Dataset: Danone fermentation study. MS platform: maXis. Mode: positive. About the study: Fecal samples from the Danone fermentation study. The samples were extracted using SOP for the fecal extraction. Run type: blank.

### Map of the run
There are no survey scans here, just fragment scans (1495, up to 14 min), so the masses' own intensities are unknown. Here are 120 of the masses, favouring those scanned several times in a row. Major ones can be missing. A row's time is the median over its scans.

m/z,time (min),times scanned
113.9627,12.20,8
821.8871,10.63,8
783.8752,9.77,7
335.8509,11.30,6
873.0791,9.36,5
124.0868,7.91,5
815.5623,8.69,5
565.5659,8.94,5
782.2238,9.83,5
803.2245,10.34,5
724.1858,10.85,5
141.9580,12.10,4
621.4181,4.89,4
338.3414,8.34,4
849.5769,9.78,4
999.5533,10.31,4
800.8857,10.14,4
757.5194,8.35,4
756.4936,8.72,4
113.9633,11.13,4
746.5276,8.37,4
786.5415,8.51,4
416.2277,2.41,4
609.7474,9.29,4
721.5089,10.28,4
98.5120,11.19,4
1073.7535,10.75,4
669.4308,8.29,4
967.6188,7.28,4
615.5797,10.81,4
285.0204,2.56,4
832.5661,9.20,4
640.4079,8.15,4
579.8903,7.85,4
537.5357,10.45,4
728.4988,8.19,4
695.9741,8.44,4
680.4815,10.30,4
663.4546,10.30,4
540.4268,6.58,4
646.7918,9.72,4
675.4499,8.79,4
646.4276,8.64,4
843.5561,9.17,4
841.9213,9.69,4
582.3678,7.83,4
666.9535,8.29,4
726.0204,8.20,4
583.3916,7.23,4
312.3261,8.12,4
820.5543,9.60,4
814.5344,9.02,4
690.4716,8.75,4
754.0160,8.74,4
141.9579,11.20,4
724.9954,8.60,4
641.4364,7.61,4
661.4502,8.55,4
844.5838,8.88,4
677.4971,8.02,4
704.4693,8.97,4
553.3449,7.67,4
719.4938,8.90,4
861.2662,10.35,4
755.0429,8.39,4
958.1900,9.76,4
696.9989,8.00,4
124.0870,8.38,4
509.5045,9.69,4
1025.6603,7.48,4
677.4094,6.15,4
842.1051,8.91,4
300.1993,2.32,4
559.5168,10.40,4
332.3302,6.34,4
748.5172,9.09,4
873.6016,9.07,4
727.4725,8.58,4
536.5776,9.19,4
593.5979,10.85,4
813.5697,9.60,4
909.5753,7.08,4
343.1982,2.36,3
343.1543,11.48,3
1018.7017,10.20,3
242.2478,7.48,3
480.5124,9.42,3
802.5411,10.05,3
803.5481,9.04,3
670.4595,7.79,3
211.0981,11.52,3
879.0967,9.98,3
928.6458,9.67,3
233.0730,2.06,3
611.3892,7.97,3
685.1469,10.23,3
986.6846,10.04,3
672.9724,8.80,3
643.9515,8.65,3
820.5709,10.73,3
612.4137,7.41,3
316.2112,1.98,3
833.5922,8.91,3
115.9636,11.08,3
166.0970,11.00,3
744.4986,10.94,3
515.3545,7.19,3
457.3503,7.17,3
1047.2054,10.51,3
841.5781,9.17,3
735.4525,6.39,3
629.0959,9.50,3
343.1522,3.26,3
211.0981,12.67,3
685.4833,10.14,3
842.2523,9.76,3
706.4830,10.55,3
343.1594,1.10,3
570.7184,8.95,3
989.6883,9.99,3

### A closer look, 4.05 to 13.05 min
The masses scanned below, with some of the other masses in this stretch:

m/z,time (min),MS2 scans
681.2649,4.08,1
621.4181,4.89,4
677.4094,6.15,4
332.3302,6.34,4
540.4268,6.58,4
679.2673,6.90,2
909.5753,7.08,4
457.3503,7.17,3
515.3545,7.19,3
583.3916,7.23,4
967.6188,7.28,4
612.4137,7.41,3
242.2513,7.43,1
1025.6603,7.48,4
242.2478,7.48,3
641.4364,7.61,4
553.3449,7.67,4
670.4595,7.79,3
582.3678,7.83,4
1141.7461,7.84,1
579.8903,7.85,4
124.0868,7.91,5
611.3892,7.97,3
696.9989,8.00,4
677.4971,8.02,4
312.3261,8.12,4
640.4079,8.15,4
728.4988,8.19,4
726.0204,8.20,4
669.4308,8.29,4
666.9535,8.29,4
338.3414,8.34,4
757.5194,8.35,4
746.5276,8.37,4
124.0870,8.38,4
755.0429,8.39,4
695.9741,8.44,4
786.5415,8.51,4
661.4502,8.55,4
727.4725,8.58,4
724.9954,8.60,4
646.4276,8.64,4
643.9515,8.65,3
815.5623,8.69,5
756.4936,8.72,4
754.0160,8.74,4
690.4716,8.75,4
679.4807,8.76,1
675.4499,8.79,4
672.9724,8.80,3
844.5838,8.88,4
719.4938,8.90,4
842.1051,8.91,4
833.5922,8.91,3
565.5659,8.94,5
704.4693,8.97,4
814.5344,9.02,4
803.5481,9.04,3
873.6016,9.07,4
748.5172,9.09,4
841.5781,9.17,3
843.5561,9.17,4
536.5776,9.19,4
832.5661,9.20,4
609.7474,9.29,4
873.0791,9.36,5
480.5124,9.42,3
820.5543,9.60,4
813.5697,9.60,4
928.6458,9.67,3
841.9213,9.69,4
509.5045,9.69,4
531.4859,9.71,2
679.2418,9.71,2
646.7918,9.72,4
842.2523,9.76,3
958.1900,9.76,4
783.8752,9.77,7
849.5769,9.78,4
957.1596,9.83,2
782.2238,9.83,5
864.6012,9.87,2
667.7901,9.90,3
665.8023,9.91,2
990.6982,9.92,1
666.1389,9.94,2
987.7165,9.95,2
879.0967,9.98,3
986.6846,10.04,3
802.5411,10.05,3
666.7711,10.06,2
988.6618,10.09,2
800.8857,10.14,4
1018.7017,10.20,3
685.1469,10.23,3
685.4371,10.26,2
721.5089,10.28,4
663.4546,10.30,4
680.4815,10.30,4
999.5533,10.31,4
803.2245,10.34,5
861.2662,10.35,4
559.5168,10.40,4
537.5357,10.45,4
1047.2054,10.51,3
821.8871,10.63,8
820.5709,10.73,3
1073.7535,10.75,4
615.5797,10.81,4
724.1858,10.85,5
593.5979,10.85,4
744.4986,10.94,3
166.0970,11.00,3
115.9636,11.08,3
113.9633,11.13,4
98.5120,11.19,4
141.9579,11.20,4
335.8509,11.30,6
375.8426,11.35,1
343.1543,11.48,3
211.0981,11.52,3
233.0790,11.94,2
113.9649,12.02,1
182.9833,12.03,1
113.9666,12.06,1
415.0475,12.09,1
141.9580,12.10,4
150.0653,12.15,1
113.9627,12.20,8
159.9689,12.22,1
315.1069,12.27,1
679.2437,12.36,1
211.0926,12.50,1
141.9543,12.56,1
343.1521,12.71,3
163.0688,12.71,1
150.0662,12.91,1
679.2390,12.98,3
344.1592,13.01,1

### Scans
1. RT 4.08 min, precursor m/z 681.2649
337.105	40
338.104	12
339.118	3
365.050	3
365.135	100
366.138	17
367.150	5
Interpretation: Candidate ion formulas, none certain: C35H41N2O12+ 0.09.

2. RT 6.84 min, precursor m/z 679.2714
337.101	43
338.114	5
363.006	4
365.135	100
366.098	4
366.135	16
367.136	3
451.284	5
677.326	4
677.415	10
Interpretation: Candidate ion formulas, none certain: C32H43N2O14+ 0.12.

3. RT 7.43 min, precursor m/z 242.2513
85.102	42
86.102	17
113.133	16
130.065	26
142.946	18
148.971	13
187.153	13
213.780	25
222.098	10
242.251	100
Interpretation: No confident match or formula.

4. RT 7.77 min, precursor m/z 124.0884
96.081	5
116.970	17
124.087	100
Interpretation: Tentative composition C6H10N3+.

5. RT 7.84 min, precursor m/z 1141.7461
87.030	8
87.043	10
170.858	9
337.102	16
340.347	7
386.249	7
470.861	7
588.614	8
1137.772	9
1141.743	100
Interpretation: By mass alone: 87.043 C4H7O2+.

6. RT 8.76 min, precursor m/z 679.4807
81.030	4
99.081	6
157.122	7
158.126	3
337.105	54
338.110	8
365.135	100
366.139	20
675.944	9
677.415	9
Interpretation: By mass alone: 157.122 C9H17O2+, 99.081 C6H11O+.

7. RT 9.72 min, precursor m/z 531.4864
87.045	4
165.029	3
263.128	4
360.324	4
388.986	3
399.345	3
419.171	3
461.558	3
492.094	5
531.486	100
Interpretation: Tentative composition C32H64N2NaO2+. This ion alone may not settle the call.

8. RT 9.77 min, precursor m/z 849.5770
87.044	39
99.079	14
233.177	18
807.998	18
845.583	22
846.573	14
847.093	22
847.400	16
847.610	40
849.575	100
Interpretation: By mass alone: 87.044 C4H7O2+.

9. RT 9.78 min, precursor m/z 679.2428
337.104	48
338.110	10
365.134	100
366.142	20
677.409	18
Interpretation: Tentative composition C35H35N8O5S+. This scan alone may not settle the call.
Structure candidates for C35H34N8O5S [M+H]+, most likely first:
- [C-]#[N+]C(=Cc1cc2c(s1)-c1ccc(N(C)CCOC(=O)NCc3ccc(COc4nc(N)nc5nc[nH]c45)cc3)cc1C2(C)C)C(=O)OC (0.11)
- COC(=O)C(C#N)=Cc1cc2c(s1)-c1ccc(N(C)CCOC(=O)NCc3ccc(COc4nc(N)nc5nc[nH]c45)cc3)cc1C2(C)C (0.06)
- not listed (0.83)

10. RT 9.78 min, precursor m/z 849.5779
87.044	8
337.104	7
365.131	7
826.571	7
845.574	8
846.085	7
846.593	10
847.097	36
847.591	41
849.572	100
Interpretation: By mass alone: 87.044 C4H7O2+.

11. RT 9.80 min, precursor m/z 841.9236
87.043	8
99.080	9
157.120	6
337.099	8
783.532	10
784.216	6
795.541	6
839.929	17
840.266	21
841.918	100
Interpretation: By mass alone: 99.080 C6H11O+, 87.043 C4H7O2+.

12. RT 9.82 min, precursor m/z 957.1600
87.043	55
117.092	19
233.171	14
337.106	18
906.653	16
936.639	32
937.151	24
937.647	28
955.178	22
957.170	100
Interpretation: Precursor loses HF to 937.151. By mass alone: 117.092 C6H13O2+, 87.043 C4H7O2+.

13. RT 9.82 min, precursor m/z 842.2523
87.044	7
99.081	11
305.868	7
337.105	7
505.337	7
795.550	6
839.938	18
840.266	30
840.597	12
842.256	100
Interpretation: By mass alone: 99.081 C6H11O+, 87.044 C4H7O2+.

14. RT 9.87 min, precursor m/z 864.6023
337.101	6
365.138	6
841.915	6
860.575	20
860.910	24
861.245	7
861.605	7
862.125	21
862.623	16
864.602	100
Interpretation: Not annotated.

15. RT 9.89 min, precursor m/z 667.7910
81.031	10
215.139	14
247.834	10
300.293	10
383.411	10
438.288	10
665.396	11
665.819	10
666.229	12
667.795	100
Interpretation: Reads as inorganic or metal-containing ion. This scan alone may not settle the call.

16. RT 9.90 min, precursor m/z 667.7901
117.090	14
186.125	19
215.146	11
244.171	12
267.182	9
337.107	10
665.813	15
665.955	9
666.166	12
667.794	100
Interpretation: Reads as inorganic or metal-containing ion. This scan alone may not settle the call.

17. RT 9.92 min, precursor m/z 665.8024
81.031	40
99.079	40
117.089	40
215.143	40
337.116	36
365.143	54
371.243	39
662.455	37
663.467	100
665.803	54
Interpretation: Reads as inorganic or metal-containing ion. This scan alone may not settle the call.

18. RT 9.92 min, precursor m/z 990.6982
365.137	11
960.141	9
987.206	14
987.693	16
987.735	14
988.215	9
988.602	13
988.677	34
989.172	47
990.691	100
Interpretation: No confident match or formula.

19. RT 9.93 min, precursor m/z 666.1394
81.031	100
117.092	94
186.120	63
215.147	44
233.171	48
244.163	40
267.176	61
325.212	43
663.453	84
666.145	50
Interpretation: Reads as inorganic or metal-containing ion. This scan alone may not settle the call.

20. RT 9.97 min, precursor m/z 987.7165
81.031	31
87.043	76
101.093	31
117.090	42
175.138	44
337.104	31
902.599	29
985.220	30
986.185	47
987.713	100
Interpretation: By mass alone: 87.043 C4H7O2+.

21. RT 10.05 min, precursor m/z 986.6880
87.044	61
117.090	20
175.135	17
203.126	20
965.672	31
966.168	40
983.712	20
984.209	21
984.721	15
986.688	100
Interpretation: By mass alone: 87.044 C4H7O2+.

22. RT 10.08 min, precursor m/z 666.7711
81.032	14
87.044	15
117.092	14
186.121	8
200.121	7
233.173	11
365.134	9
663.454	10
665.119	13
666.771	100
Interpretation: Reads as inorganic or metal-containing ion. This scan alone may not settle the call.

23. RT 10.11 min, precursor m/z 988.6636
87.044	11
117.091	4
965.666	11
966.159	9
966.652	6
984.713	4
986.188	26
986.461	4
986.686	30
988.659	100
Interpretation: By mass alone: 117.091 C6H13O2+, 87.044 C4H7O2+.

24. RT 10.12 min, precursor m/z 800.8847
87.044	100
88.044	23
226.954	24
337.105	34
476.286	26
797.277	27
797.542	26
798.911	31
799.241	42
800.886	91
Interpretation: By mass alone: 87.044 C4H7O2+.

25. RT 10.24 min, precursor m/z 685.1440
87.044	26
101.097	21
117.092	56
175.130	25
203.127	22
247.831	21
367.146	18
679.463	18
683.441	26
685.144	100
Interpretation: By mass alone: 117.092 C6H13O2+, 101.097 C6H13O+, 87.044 C4H7O2+.

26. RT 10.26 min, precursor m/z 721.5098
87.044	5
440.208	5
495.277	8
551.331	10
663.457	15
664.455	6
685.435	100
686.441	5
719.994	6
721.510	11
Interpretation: Tentative composition C44H70N2O4P+. This ion alone may not settle the call. Some main peaks are unassigned, so the spectrum may be mixed.

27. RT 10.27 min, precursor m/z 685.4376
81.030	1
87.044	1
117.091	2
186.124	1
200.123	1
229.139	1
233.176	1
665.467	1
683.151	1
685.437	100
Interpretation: Tentative composition C42H63NaO4P+. This ion alone may not settle the call.

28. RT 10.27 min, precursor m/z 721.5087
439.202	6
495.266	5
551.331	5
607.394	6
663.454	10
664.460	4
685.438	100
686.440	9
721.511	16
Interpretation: Tentative composition C44H70N2O4P+. This ion alone may not settle the call. Some main peaks are unassigned, so the spectrum may be mixed.

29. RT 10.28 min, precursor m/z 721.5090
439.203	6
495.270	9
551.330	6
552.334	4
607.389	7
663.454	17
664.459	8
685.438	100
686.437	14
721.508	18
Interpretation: Tentative composition C44H70N2O4P+. This ion alone may not settle the call. Some main peaks are unassigned, so the spectrum may be mixed.

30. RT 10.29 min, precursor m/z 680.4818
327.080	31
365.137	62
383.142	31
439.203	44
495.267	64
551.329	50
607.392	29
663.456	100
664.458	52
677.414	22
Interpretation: [M+NH4]+ of C42H63O4P, probably Tris(2,4-di-tert-butylphenyl)phosphate, CC(C)(C)c1ccc(OP(=O)(Oc2ccc(C(C)(C)C)cc2C(C)(C)C)Oc2ccc(C(C)(C)C)cc2C(C)(C)C)c(C(C)(C)C)c1.
Peak formulas, by exact mass:
- 383.142 = C22H24O4P+
- 439.203 = C26H32O4P+
- 495.267 = C30H40O4P+
- 551.329 = C34H48O4P+
- 607.392 = C38H56O4P+ (loss of C4H11N)
- 663.456 = C42H64O4P+ (loss of NH3)
- 664.458 = C42H65O4P+•
Structure candidates for C42H63O4P [M+NH4]+, most likely first:
- Tris(2,4-di-tert-butylphenyl)phosphate, CC(C)(C)c1ccc(OP(=O)(Oc2ccc(C(C)(C)C)cc2C(C)(C)C)Oc2ccc(C(C)(C)C)cc2C(C)(C)C)c(C(C)(C)C)c1 (0.79)
- not listed (0.21)

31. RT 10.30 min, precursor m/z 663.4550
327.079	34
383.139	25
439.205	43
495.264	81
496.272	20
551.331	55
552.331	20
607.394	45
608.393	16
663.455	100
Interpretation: Comes out with scan 30, and together they fit one molecule, C42H63O4P, as [M+NH4]+ there and [M+H]+ here. [M+H]+, C42H63O4P, CC(C)(C)c1ccc(OP(=O)(Oc2ccc(C(C)(C)C)cc2C(C)(C)C)Oc2ccc(C(C)(C)C)cc2C(C)(C)C)c(C(C)(C)C)c1, Tris(2,4-di-tert-butylphenyl)phosphate [level 2] Isomers are not excluded.
Peak formulas, by exact mass:
- 383.139 = C22H24O4P+
- 439.205 = C26H32O4P+
- 495.264 = C30H40O4P+
- 496.272 = C30H41O4P+•
- 607.394 = C38H56O4P+ (loss of C4H8)
- 663.455 = precursor

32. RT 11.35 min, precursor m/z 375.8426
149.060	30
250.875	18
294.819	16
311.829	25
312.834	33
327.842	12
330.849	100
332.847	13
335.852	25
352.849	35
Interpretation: Reads as inorganic or metal-containing ion.

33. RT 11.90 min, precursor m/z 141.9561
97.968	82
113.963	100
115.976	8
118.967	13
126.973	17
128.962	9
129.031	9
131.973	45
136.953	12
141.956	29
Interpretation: Reads as inorganic or metal-containing ion.

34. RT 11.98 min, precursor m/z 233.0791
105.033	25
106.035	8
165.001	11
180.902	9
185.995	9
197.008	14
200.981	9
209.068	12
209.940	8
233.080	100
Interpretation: Tentative composition C11H14NaO4+. This scan alone may not settle the call.

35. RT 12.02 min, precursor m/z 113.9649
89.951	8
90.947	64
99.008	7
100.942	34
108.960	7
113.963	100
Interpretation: Reads as inorganic or metal-containing ion.

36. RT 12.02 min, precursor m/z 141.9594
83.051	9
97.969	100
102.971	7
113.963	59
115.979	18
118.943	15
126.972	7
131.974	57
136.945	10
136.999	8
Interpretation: Reads as inorganic or metal-containing ion.

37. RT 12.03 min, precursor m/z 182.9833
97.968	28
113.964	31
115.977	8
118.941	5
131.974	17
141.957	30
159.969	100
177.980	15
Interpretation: Reads as inorganic or metal-containing ion.

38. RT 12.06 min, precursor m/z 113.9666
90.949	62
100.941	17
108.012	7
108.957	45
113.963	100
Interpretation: Reads as inorganic or metal-containing ion. This scan alone may not settle the call.

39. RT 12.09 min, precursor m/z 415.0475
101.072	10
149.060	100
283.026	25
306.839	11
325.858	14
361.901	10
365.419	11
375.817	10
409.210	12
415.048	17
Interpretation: Tentative composition C15H16ClN4O6S+.
Peak formulas, by exact mass:
- 149.060 = C9H9O2+
Structure candidates for C15H15ClN4O6S [M+H]+, most likely first:
- CCOC(=O)c1ccccc1S(=O)(=O)NC(=O)Nc1nc(Cl)cc(OC)n1 (0.47)
- not listed (0.53)

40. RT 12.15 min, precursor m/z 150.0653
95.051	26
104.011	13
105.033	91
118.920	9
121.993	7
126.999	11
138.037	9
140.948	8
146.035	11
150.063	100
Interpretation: Tentative composition C7H8N3O+. This scan alone may not settle the call.

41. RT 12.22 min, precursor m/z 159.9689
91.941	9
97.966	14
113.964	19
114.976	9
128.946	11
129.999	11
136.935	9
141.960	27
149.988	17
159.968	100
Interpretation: Reads as inorganic or metal-containing ion.

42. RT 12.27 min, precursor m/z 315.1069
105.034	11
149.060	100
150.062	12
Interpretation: Candidate ion formulas, none certain: C14H19O8+ 0.45.

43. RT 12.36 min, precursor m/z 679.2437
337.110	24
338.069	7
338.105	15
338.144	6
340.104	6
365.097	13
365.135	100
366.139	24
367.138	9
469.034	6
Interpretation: Ion C35H35N8O5S+, likely [M+H]+ of C35H34N8O5S; structure open.
Peak formulas, by exact mass:
- 340.104 = C16H14N5O4+
Structure candidates for C35H34N8O5S [M+H]+, most likely first:
- [C-]#[N+]C(=Cc1cc2c(s1)-c1ccc(N(C)CCOC(=O)NCc3ccc(COc4nc(N)nc5nc[nH]c45)cc3)cc1C2(C)C)C(=O)OC (0.21)
- COC(=O)C(C#N)=Cc1cc2c(s1)-c1ccc(N(C)CCOC(=O)NCc3ccc(COc4nc(N)nc5nc[nH]c45)cc3)cc1C2(C)C (0.12)
- not listed (0.67)

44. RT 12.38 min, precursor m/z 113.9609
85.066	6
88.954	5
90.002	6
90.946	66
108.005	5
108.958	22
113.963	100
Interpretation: Reads as inorganic or metal-containing ion.

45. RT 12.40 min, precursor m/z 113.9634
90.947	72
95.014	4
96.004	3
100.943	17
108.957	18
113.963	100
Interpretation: Likely iron adduct ion: FeC2H4NO+.

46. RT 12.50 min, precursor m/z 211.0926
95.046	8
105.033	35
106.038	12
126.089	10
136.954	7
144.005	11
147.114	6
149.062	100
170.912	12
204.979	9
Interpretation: Tentative composition C9H16NaO4+. This scan alone may not settle the call. Some main peaks are unassigned, so the spectrum may be mixed.

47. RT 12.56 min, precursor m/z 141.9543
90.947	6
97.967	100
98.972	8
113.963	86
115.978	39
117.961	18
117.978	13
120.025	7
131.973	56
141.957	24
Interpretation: Reads as inorganic or metal-containing ion.

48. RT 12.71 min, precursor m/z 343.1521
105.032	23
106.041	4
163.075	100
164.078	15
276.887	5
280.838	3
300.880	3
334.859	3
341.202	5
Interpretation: [M+H]+ of C20H22O5, probably Di(propylene glycol) dibenzoate, CC(COCC(C)OC(=O)c1ccccc1)OC(=O)c1ccccc1. This scan alone may not settle the call.
Peak formulas, by exact mass:
- 163.075 = C10H11O2+
Structure candidates for C20H22O5 [M+H]+, most likely first:
- Di(propylene glycol) dibenzoate, CC(COCC(C)OC(=O)c1ccccc1)OC(=O)c1ccccc1 (0.75)
- 2-(2-benzoyloxypropoxy)propyl benzoate, CC(COC(=O)c1ccccc1)OCC(C)OC(=O)c1ccccc1 (0.04)
- not listed (0.21)

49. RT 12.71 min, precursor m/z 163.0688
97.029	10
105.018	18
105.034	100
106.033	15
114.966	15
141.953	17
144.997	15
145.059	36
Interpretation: Precursor loses H2O to 145.059. By mass alone: 105.018 C3H5O4+.

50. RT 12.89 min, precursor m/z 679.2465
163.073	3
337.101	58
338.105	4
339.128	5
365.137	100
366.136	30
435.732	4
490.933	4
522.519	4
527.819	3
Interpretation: Tentative composition C35H35N8O5S+. This scan alone may not settle the call.
Peak formulas, by exact mass:
- 339.128 = C18H19N4OS+
Structure candidates for C35H34N8O5S [M+H]+, most likely first:
- [C-]#[N+]C(=Cc1cc2c(s1)-c1ccc(N(C)CCOC(=O)NCc3ccc(COc4nc(N)nc5nc[nH]c45)cc3)cc1C2(C)C)C(=O)OC (0.19)
- COC(=O)C(C#N)=Cc1cc2c(s1)-c1ccc(N(C)CCOC(=O)NCc3ccc(COc4nc(N)nc5nc[nH]c45)cc3)cc1C2(C)C (0.07)
- not listed (0.74)

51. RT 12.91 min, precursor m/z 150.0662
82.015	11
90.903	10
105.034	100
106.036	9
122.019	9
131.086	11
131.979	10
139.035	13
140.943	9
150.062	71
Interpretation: Ion C7H8N3O+, likely [M+H]+ of C7H7N3O; structure open.

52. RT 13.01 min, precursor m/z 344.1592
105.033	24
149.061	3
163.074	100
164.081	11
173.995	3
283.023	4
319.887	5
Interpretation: Tentative composition C20H23O5+. The selected precursor is its M+1 isotope peak.

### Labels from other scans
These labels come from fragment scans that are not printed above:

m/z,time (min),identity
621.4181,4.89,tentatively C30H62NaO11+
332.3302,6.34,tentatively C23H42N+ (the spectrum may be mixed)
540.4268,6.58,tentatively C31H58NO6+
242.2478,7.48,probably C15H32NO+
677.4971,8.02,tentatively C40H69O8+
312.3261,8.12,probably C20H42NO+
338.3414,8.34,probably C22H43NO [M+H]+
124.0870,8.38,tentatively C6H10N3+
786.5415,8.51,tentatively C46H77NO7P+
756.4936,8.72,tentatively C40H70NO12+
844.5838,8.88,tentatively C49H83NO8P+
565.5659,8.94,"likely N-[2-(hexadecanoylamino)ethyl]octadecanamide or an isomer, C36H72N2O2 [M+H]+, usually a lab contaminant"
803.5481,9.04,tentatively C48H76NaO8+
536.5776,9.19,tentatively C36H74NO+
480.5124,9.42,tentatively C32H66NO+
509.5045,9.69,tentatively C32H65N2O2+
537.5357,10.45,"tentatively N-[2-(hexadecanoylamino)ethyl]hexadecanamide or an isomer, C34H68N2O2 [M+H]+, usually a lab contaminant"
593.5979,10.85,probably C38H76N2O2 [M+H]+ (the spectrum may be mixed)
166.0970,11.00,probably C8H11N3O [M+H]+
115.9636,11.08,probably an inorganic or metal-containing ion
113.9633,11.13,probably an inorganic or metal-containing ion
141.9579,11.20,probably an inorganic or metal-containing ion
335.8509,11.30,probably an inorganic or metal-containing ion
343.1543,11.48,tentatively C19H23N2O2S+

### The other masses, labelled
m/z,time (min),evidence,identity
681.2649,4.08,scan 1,unassigned
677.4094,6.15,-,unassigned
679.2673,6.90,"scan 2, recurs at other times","unassigned (perhaps background, or a peak's tail)"
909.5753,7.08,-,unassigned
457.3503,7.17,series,"probably a PEG-type polymer or detergent, in a series with steps of C2H4O"
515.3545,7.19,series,"probably a PEG-type polymer or detergent, in a series with steps of C2H4O"
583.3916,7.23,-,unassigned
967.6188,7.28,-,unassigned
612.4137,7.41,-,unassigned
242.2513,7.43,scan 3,unassigned
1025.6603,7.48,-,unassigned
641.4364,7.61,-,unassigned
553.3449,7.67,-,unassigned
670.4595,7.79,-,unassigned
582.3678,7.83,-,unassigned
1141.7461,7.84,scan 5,unassigned
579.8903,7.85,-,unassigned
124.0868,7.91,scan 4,tentatively C6H10N3+
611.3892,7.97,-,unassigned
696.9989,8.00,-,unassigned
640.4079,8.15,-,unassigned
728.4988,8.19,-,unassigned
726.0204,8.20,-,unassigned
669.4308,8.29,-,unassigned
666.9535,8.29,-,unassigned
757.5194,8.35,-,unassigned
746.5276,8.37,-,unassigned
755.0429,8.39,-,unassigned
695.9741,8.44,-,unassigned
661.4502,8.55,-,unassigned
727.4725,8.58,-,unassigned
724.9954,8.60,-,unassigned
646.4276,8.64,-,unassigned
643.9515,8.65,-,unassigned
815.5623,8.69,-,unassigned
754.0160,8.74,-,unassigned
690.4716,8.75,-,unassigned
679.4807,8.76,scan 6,unassigned
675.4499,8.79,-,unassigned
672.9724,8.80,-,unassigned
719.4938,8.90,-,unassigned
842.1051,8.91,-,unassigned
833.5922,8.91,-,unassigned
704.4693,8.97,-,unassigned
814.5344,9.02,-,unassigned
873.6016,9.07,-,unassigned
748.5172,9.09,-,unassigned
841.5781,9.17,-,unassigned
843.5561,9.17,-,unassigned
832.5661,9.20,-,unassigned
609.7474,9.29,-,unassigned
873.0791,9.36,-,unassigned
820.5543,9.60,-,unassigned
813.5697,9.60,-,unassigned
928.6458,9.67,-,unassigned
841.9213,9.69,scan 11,unassigned
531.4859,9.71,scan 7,tentatively C32H64N2NaO2+
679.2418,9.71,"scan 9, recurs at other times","tentatively C35H35N8O5S+ (perhaps background, or a peak's tail)"
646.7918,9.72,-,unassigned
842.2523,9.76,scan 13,unassigned
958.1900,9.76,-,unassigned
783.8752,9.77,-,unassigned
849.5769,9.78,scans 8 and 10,unassigned
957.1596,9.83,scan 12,unassigned
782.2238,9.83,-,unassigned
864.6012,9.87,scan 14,unassigned
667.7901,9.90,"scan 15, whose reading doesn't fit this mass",unassigned
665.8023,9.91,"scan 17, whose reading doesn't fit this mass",unassigned
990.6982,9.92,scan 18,unassigned
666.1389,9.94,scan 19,probably an inorganic or metal-containing ion
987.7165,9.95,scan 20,unassigned
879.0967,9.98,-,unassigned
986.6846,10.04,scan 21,unassigned
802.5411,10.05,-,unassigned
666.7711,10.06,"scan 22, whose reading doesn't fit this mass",unassigned
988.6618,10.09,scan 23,unassigned
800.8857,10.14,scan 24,unassigned
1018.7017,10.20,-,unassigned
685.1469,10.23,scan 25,unassigned
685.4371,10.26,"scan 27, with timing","probably [M+Na]+ of the molecule that gives 663.4546 (putatively Tris(2,4-di-tert-butylphenyl)phosphate), usually a lab contaminant"
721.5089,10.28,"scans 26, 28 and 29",tentatively C44H70N2O4P+ (the spectrum may be mixed)
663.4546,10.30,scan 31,"putatively Tris(2,4-di-tert-butylphenyl)phosphate, C42H63O4P [M+H]+, usually a lab contaminant"
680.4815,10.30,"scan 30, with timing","probably [M+NH4]+ of the molecule that gives 663.4546 (putatively Tris(2,4-di-tert-butylphenyl)phosphate), usually a lab contaminant"
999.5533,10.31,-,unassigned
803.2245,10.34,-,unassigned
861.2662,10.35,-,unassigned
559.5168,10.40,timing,"probably [M+Na]+ of the molecule that gives 537.5357 (tentatively N-[2-(hexadecanoylamino)ethyl]hexadecanamide or an isomer), usually a lab contaminant"
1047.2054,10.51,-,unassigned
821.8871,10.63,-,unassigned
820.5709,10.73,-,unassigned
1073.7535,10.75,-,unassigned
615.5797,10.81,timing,probably [M+Na]+ of the molecule that gives 593.5979 (C38H76N2O2)
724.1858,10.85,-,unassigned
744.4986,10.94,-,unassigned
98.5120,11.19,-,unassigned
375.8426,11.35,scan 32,probably an inorganic or metal-containing ion
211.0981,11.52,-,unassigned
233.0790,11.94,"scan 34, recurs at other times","tentatively C11H14NaO4+ (perhaps background, or a peak's tail)"
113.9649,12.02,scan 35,probably an inorganic or metal-containing ion
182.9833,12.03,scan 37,probably an inorganic or metal-containing ion
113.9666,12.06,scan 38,probably an inorganic or metal-containing ion
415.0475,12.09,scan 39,tentatively C15H16ClN4O6S+
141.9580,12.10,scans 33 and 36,probably an inorganic or metal-containing ion
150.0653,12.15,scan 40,tentatively C7H8N3O+
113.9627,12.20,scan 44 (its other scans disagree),probably an inorganic or metal-containing ion
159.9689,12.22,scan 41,probably an inorganic or metal-containing ion
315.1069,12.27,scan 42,unassigned
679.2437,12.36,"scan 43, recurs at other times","probably C35H34N8O5S [M+H]+ (perhaps background, or a peak's tail)"
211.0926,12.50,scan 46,tentatively C9H16NaO4+ (the spectrum may be mixed)
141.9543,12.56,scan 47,probably an inorganic or metal-containing ion
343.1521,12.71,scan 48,"likely Di(propylene glycol) dibenzoate, C20H22O5 [M+H]+, usually a lab contaminant"
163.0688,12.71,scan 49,unassigned
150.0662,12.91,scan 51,probably C7H7N3O [M+H]+
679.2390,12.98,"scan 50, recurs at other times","tentatively C35H35N8O5S+ (perhaps background, or a peak's tail)"
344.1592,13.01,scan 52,perhaps an isotope peak of C20H23O5+

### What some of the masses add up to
- At 10.30 min, 3 masses probably come from one molecule, putatively Tris(2,4-di-tert-butylphenyl)phosphate (C42H63O4P), usually a lab contaminant: 663.4546 [M+H]+, 685.4371 [M+Na]+ and 680.4815 [M+NH4]+.
- At 10.45 min, 2 masses probably come from one molecule, tentatively N-[2-(hexadecanoylamino)ethyl]hexadecanamide or an isomer (C34H68N2O2), usually a lab contaminant: 537.5357 [M+H]+ and 559.5168 [M+Na]+.
- At 10.85 min, 2 masses probably come from one molecule, C38H76N2O2: 593.5979 [M+H]+ and 615.5797 [M+Na]+.